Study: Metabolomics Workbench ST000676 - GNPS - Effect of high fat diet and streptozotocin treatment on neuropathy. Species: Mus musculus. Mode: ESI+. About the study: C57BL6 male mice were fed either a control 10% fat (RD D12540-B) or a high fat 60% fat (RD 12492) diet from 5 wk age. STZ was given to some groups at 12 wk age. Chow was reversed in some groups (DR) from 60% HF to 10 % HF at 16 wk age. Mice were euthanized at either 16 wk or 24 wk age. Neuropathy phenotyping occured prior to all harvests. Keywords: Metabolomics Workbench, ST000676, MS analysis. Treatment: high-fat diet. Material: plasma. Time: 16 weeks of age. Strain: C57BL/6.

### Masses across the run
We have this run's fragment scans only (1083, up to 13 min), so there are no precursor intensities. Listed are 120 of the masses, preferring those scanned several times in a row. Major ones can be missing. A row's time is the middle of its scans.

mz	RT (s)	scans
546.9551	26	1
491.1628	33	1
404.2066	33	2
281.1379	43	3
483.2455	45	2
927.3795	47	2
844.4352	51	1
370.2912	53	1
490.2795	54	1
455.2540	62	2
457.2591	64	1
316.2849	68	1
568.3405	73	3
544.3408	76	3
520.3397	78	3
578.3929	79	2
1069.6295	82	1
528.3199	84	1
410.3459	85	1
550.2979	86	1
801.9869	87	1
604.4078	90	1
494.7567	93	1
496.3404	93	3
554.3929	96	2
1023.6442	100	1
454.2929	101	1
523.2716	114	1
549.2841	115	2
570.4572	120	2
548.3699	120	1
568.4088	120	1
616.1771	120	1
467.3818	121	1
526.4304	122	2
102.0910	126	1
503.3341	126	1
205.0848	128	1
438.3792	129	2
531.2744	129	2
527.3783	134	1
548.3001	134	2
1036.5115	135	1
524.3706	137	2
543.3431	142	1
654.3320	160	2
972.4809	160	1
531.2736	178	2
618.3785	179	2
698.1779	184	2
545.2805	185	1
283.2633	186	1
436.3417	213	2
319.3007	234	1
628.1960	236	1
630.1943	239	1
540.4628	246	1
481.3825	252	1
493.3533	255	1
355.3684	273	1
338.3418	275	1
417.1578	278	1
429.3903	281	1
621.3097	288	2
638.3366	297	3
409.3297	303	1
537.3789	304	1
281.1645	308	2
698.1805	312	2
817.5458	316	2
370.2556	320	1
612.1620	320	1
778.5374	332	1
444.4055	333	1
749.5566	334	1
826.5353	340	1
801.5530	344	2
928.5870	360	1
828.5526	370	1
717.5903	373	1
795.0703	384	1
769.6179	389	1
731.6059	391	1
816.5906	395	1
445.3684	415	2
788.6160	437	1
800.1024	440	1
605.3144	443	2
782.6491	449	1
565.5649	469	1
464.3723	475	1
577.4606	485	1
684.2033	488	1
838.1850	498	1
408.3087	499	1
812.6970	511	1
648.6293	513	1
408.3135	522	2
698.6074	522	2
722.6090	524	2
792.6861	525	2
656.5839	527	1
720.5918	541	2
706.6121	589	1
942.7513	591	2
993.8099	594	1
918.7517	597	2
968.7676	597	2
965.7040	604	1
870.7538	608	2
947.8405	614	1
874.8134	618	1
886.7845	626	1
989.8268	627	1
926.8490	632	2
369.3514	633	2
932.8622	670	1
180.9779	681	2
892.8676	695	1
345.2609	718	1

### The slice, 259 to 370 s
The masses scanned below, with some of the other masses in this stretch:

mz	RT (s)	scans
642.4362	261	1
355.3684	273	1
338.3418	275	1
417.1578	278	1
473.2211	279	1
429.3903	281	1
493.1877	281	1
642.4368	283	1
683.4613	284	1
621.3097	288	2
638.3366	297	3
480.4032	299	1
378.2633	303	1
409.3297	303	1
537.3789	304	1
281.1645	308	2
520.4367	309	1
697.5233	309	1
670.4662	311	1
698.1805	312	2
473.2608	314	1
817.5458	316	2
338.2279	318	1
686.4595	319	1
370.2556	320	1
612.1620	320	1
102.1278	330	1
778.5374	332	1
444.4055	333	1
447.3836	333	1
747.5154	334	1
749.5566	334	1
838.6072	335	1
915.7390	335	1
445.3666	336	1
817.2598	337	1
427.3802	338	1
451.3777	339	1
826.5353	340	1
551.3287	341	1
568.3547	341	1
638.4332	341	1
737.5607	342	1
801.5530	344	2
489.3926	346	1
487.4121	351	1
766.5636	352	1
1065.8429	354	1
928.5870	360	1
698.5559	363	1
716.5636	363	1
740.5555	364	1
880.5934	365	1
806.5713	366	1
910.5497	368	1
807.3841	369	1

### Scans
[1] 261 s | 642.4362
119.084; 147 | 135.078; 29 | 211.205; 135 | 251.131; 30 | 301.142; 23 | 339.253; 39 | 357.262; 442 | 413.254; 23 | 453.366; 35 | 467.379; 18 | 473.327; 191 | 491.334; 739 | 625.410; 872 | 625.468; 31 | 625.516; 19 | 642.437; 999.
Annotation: Precursor ion composition C38H60NO7+; no structure assigned.
Annotated peaks: 642.437 C38H60NO7+ precursor | 625.410 C38H57O7+ (NH3 lost) | 491.334 C29H47O6+ | 473.327 C29H45O5+ | 357.262 C20H37O5+ | 339.253 C20H35O4+ | 211.205 C14H27O+ | 119.084 C9H11+

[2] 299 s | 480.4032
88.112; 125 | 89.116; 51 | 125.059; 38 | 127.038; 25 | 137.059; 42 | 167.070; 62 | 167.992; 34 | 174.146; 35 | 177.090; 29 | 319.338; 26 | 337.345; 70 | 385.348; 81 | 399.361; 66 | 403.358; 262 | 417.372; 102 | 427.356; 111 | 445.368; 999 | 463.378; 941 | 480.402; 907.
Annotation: Composition C29H54NO4+; not identified further.
Annotated peaks: 480.402 C29H54NO4+ precursor | 463.378 C29H51O4+ (NH3 lost) | 445.368 C29H49O3+ (H2O + NH3 lost) | 427.356 C29H47O2+ (2 H2O + NH3 lost) | 417.372 C28H49O2+ (CH5NO2 lost) | 403.358 C27H47O2+ (C2H7NO2 lost) | 399.361 C28H47O+ | 385.348 C27H45O+ | 337.345 C23H45O+ | 167.070 C9H11O3+ | 137.059 C8H9O2+

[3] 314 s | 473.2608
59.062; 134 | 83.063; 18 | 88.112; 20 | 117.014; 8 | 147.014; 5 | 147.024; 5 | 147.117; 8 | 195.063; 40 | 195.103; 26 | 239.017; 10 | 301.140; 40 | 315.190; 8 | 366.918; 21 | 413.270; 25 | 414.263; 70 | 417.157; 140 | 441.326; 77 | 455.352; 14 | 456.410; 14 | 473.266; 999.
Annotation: Fragments with one fitting formula: 147.117 C11H15+, 88.112 C5H14N+.

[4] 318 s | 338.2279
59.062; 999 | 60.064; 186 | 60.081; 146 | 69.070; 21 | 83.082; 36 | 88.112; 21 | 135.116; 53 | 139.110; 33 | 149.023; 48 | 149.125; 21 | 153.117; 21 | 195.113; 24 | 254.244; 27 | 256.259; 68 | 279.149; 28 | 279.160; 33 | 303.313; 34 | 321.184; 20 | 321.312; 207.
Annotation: Fragments with one fitting formula: 135.116 C10H15+, 60.081 C3H10N+.

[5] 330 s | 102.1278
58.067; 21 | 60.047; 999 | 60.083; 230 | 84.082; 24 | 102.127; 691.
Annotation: Best ion formula, uncertain: C6H16N+.

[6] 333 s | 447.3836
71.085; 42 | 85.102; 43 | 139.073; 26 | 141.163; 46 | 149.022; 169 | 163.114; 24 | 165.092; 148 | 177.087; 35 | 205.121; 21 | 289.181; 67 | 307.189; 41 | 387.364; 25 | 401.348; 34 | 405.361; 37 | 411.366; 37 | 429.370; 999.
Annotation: Tentatively Tocopherylquinone, CC1=C(C)C(=O)C(CCC(C)(O)CCCC(C)CCCC(C)CCCC(C)C)=C(C)C1=O or a related isomer (C29H50O3, [M+H]+). Likely class: Prenol lipids.
Annotated peaks: 429.370 C29H49O2+ (H2O lost) | 165.092 C10H13O2+ | 141.163 C10H21+ | 85.102 C6H13+ | 71.085 C5H11+

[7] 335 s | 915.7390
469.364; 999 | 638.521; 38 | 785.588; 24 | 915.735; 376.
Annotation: Elutes with scan 6, and together they fit one molecule, C29H50O3, as [M+H]+ there and [2M+Na]+ here. That would make the ion C58H100NaO6+.
Annotated peaks: 915.735 C58H100NaO6+ precursor | 469.364 C29H50NaO3+

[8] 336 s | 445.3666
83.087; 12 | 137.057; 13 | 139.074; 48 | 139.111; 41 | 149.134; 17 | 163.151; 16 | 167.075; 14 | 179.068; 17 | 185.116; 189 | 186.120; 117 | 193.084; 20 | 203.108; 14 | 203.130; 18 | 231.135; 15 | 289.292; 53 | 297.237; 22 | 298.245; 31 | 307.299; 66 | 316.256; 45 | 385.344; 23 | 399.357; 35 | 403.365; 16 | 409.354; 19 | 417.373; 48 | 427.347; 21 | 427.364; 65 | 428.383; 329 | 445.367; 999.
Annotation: Best ion formula, uncertain: C29H49O3+. This scan alone may not settle the call.

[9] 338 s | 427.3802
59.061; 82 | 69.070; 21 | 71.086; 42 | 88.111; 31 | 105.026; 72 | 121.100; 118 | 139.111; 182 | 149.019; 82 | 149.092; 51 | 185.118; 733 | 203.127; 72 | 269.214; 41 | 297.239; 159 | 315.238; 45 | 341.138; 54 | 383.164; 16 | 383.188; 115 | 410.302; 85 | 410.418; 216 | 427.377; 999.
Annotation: Best ion formula, uncertain: C26H51O4+. Likely class: Fatty Acyls. This scan alone may not settle the call.
Annotated peaks: 427.377 C26H51O4+ precursor | 203.127 C10H19O4+ | 185.118 C10H17O3+ | 139.111 C9H15O+ | 121.100 C9H13+
Ranked candidates for C26H50O4 [M+H]+: Dioctyl sebacate, CCCCCCCCOC(=O)CCCCCCCCC(=O)OCCCCCCCC, p=10% | bis (2ethylhexyl) sebacate, CCCCC(CC)COC(=O)CCCCCCCCC(=O)OCC(CC)CCCC, p=7% | bis(2-ethylhexyl) 2-ethyloctanedioate, CCCCC(CC)COC(=O)CCCCCC(CC)C(=O)OCC(CC)CCCC, p=4% | other, p=79%

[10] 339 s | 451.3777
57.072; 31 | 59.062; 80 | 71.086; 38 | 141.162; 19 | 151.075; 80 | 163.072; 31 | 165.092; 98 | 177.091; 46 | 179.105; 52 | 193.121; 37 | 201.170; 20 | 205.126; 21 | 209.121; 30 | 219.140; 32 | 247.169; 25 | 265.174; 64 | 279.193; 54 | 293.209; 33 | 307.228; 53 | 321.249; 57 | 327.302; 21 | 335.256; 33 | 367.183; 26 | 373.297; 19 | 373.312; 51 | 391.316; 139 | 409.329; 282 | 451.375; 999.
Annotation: Mass differences fit C3H6 to 409.329.

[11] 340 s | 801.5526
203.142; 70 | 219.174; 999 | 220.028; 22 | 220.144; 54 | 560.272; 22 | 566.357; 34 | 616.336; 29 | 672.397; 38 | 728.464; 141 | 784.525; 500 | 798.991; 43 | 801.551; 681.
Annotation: [M+NH4]+ of C48H69N3O6; best candidate, uncertain: Irganox 3114, CC(C)(C)c1cc(Cn2c(=O)n(Cc3cc(C(C)(C)C)c(O)c(C(C)(C)C)c3)c(=O)n(Cc3cc(C(C)(C)C)c(O)c(C(C)(C)C)c3)c2=O)cc(C(C)(C)C)c1O. Likely class: Benzene and substituted derivatives.
Annotated peaks: 801.551 C48H73N4O6+ precursor | 784.525 C48H70N3O6+ (NH3 lost) | 728.464 C44H62N3O6+ (C4H11N lost) | 220.144 C12H18N3O+ | 219.174 C15H23O+ | 203.142 C14H19O+
Ranked candidates for C48H69N3O6 [M+NH4]+: Irganox 3114, CC(C)(C)c1cc(Cn2c(=O)n(Cc3cc(C(C)(C)C)c(O)c(C(C)(C)C)c3)c(=O)n(Cc3cc(C(C)(C)C)c(O)c(C(C)(C)C)c3)c2=O)cc(C(C)(C)C)c1O, p=66% | other, p=34%

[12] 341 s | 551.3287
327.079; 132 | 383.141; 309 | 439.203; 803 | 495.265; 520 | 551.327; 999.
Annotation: [M+H]+ of C34H47O4P; best candidate, uncertain: bis(2,4-ditert-butylphenyl) phenyl phosphate, CC(C)(C)c1ccc(OP(=O)(Oc2ccccc2)Oc2ccc(C(C)(C)C)cc2C(C)(C)C)c(C(C)(C)C)c1. Likely class: Organic phosphoric acids and derivatives.
Annotated peaks: 551.327 C34H48O4P+ precursor | 495.265 C30H40O4P+ (C4H8 lost) | 439.203 C26H32O4P+ | 383.141 C22H24O4P+ | 327.079 C18H16O4P+
Ranked candidates for C34H47O4P [M+H]+: bis(2,4-ditert-butylphenyl) phenyl phosphate, CC(C)(C)c1ccc(OP(=O)(Oc2ccccc2)Oc2ccc(C(C)(C)C)cc2C(C)(C)C)c(C(C)(C)C)c1, p=55% | other, p=45%

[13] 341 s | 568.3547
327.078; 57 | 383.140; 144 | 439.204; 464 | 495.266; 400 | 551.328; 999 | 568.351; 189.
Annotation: Comes out with scan 12, and together they fit one molecule, C34H47O4P, as [M+H]+ there and [M+NH4]+ here. The ion is then C34H51NO4P+.
Annotated peaks: 568.351 C34H51NO4P+ precursor | 551.328 C34H48O4P+ (NH3 lost) | 495.266 C30H40O4P+ (C4H11N lost) | 439.204 C26H32O4P+ | 383.140 C22H24O4P+ | 327.078 C18H16O4P+
Ranked candidates for C34H47O4P [M+NH4]+: bis(2,4-ditert-butylphenyl) phenyl phosphate, CC(C)(C)c1ccc(OP(=O)(Oc2ccccc2)Oc2ccc(C(C)(C)C)cc2C(C)(C)C)c(C(C)(C)C)c1, p=22% | CC(C)(C)c1ccc(OP(=O)(Oc2ccc(C(C)(C)C)cc2)Oc2ccc(C(C)(C)C)cc2C(C)(C)C)cc1 (in silico), p=12% | other, p=66%

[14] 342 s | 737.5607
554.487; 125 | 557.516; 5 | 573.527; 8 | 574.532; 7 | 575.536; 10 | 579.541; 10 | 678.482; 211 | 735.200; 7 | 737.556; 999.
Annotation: C40H79N2NaO6P+; most likely C40H79N2O6P as [M+Na]+. No structure assigned.
Annotated peaks: 737.556 C40H79N2NaO6P+ precursor | 678.482 C37H70NNaO6P+ (C3H9N lost) | 554.487 C35H65NNaO2+

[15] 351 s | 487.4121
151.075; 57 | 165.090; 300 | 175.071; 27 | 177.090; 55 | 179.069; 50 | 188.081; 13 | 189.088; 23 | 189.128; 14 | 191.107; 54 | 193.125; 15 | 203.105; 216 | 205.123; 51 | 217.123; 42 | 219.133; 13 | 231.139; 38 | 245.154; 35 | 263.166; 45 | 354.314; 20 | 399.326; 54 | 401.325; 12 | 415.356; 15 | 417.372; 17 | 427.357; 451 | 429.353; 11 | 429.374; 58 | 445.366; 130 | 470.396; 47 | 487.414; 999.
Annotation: Best ion formula, uncertain: C32H55O3+. Likely class: Prenol lipids.
Annotated peaks: 487.414 C32H55O3+ precursor | 445.366 C29H49O3+ (C3H6 lost) | 427.357 C29H47O2+ (C3H8O lost) | 399.326 C27H43O2+ (C5H12O lost) | 245.154 C16H21O2+ | 231.139 C15H19O2+ | 217.123 C14H17O2+ | 203.105 C13H15O2+ | 191.107 C12H15O2+ | 179.069 C10H11O3+ | 177.090 C11H13O2+ | 165.090 C10H13O2+ | 151.075 C9H11O2+
Ranked candidates for C32H54O3 [M+H]+: C=CCOCc1c(O)c(C)c(C)c2c1CCC(C)(CCCC(C)CCCC(C)CCCC(C)C)O2, p=21% | Cc1c(C)c2c(c(C)c1OCC1CO1)CCC(C)(CCCC(C)CCCC(C)CCCC(C)C)O2, p=19% | Cc1c(C)c2c(c(C)c1O)CC(CC1CO1)C(C)(CCCC(C)CCCC(C)CCCC(C)C)O2, p=8% | Cc1c(C)c2c(c(C)c1O)CC(OC1CC1)C(C)(CCCC(C)CCCC(C)CCCC(C)C)O2, p=6% | other, p=46%

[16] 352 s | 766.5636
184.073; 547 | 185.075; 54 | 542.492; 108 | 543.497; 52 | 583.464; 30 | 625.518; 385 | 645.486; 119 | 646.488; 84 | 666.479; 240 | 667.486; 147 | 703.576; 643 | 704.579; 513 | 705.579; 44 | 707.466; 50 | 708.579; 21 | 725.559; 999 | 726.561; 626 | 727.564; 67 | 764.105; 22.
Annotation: Best ion formula, uncertain: C40H81NO10P+. This scan alone may not settle the call.
Annotated peaks: 667.486 C35H72O9P+ (C5H9NO lost) | 645.486 C36H70O7P+ | 184.073 C5H15NO4P+

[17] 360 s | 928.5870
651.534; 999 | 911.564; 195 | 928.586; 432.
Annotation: Tentatively the lipid PI 40:6 (C49H83O13P, [M+NH4]+).
Annotated peaks: 928.586 C49H87NO13P+ precursor | 911.564 C49H84O13P+ (NH3 lost)

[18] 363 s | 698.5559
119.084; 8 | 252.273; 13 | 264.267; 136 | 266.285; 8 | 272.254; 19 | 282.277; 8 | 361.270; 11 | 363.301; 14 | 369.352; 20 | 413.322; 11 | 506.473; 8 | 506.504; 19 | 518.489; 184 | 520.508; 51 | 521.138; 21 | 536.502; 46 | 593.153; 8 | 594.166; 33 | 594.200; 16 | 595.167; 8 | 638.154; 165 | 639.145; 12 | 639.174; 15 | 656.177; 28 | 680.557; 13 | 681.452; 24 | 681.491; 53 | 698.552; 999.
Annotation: Fragments are those of a hexosylceramide. Mass fits HexCer 18:1;O2/16:1, C40H75NO8, as [M+H]+.
Annotated peaks: 698.552 C40H76NO8+ precursor | 536.502 C34H66NO3+ | 520.508 C34H66NO2+ | 518.489 C34H64NO2+ | 369.352 C27H45+ | 282.277 C18H36NO+ | 266.285 C18H36N+ | 264.267 C18H34N+

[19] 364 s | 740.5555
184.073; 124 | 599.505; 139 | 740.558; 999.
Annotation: Composition C42H79NO7P+; not identified further.
Annotated peaks: 740.558 C42H79NO7P+ precursor | 599.505 C39H67O4+ | 184.073 C5H15NO4P+

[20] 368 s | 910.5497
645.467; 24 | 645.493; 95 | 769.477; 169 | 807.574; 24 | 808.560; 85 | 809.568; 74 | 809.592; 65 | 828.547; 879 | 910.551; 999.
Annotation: Best ion formula, uncertain: C47H83NaO13P+. The selected precursor is its M+1 isotope peak.

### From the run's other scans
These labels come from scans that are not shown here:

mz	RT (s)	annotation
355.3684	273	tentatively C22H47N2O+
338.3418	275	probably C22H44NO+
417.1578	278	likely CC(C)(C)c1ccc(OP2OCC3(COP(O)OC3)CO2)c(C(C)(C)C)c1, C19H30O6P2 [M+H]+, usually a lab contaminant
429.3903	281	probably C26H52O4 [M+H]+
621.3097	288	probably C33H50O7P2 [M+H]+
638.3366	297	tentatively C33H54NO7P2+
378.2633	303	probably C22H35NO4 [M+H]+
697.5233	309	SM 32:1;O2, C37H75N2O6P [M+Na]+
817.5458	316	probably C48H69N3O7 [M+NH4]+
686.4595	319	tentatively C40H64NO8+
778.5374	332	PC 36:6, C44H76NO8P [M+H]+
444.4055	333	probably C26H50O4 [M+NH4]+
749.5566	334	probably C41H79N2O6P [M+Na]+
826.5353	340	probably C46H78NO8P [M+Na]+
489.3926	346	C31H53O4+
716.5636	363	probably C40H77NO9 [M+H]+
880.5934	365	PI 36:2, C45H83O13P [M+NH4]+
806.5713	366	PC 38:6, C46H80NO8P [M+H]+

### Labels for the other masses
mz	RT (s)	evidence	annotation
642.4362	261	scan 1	C38H60NO7+
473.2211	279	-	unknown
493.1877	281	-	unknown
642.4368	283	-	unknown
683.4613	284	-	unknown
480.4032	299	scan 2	C29H54NO4+
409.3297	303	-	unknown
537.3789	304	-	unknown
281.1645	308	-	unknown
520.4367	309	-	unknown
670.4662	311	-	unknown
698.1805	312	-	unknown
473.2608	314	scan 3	unknown
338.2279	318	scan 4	unknown
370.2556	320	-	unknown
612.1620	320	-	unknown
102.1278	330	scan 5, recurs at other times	tentatively C6H16N+ (perhaps background, or a peak's tail)
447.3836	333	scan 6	tentatively Tocopherylquinone or an isomer, C29H50O3 [M+H]+
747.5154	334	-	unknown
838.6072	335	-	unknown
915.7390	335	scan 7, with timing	probably [2M+Na]+ of the molecule that gives 447.3836 (tentatively Tocopherylquinone or an isomer)
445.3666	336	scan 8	tentatively C29H49O3+
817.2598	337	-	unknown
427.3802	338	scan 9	tentatively C26H51O4+
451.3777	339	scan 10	unknown
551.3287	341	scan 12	tentatively bis(2,4-ditert-butylphenyl) phenyl phosphate, C34H47O4P [M+H]+, usually a lab contaminant
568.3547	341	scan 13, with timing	probably [M+NH4]+ of the molecule that gives 551.3287 (tentatively bis(2,4-ditert-butylphenyl) phenyl phosphate), usually a lab contaminant
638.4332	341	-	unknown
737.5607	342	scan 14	probably C40H79N2O6P [M+Na]+
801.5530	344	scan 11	tentatively Irganox 3114, C48H69N3O6 [M+NH4]+, usually a lab contaminant
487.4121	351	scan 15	tentatively C32H55O3+
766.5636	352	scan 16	tentatively C40H81NO10P+
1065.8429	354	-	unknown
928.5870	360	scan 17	tentatively PI 40:6, C49H83O13P [M+NH4]+
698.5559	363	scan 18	HexCer 18:1;O2/16:1, C40H75NO8 [M+H]+
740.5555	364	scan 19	C42H79NO7P+
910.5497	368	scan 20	perhaps an isotope peak of C47H83NaO13P+
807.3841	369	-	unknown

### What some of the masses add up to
- At 333 s, 2 masses probably come from one molecule, tentatively Tocopherylquinone or an isomer (C29H50O3): 447.3836 [M+H]+ and 915.7390 [2M+Na]+.
- At 341 s, 2 masses probably come from one molecule, tentatively bis(2,4-ditert-butylphenyl) phenyl phosphate (C34H47O4P), usually a lab contaminant: 551.3287 [M+H]+ and 568.3547 [M+NH4]+.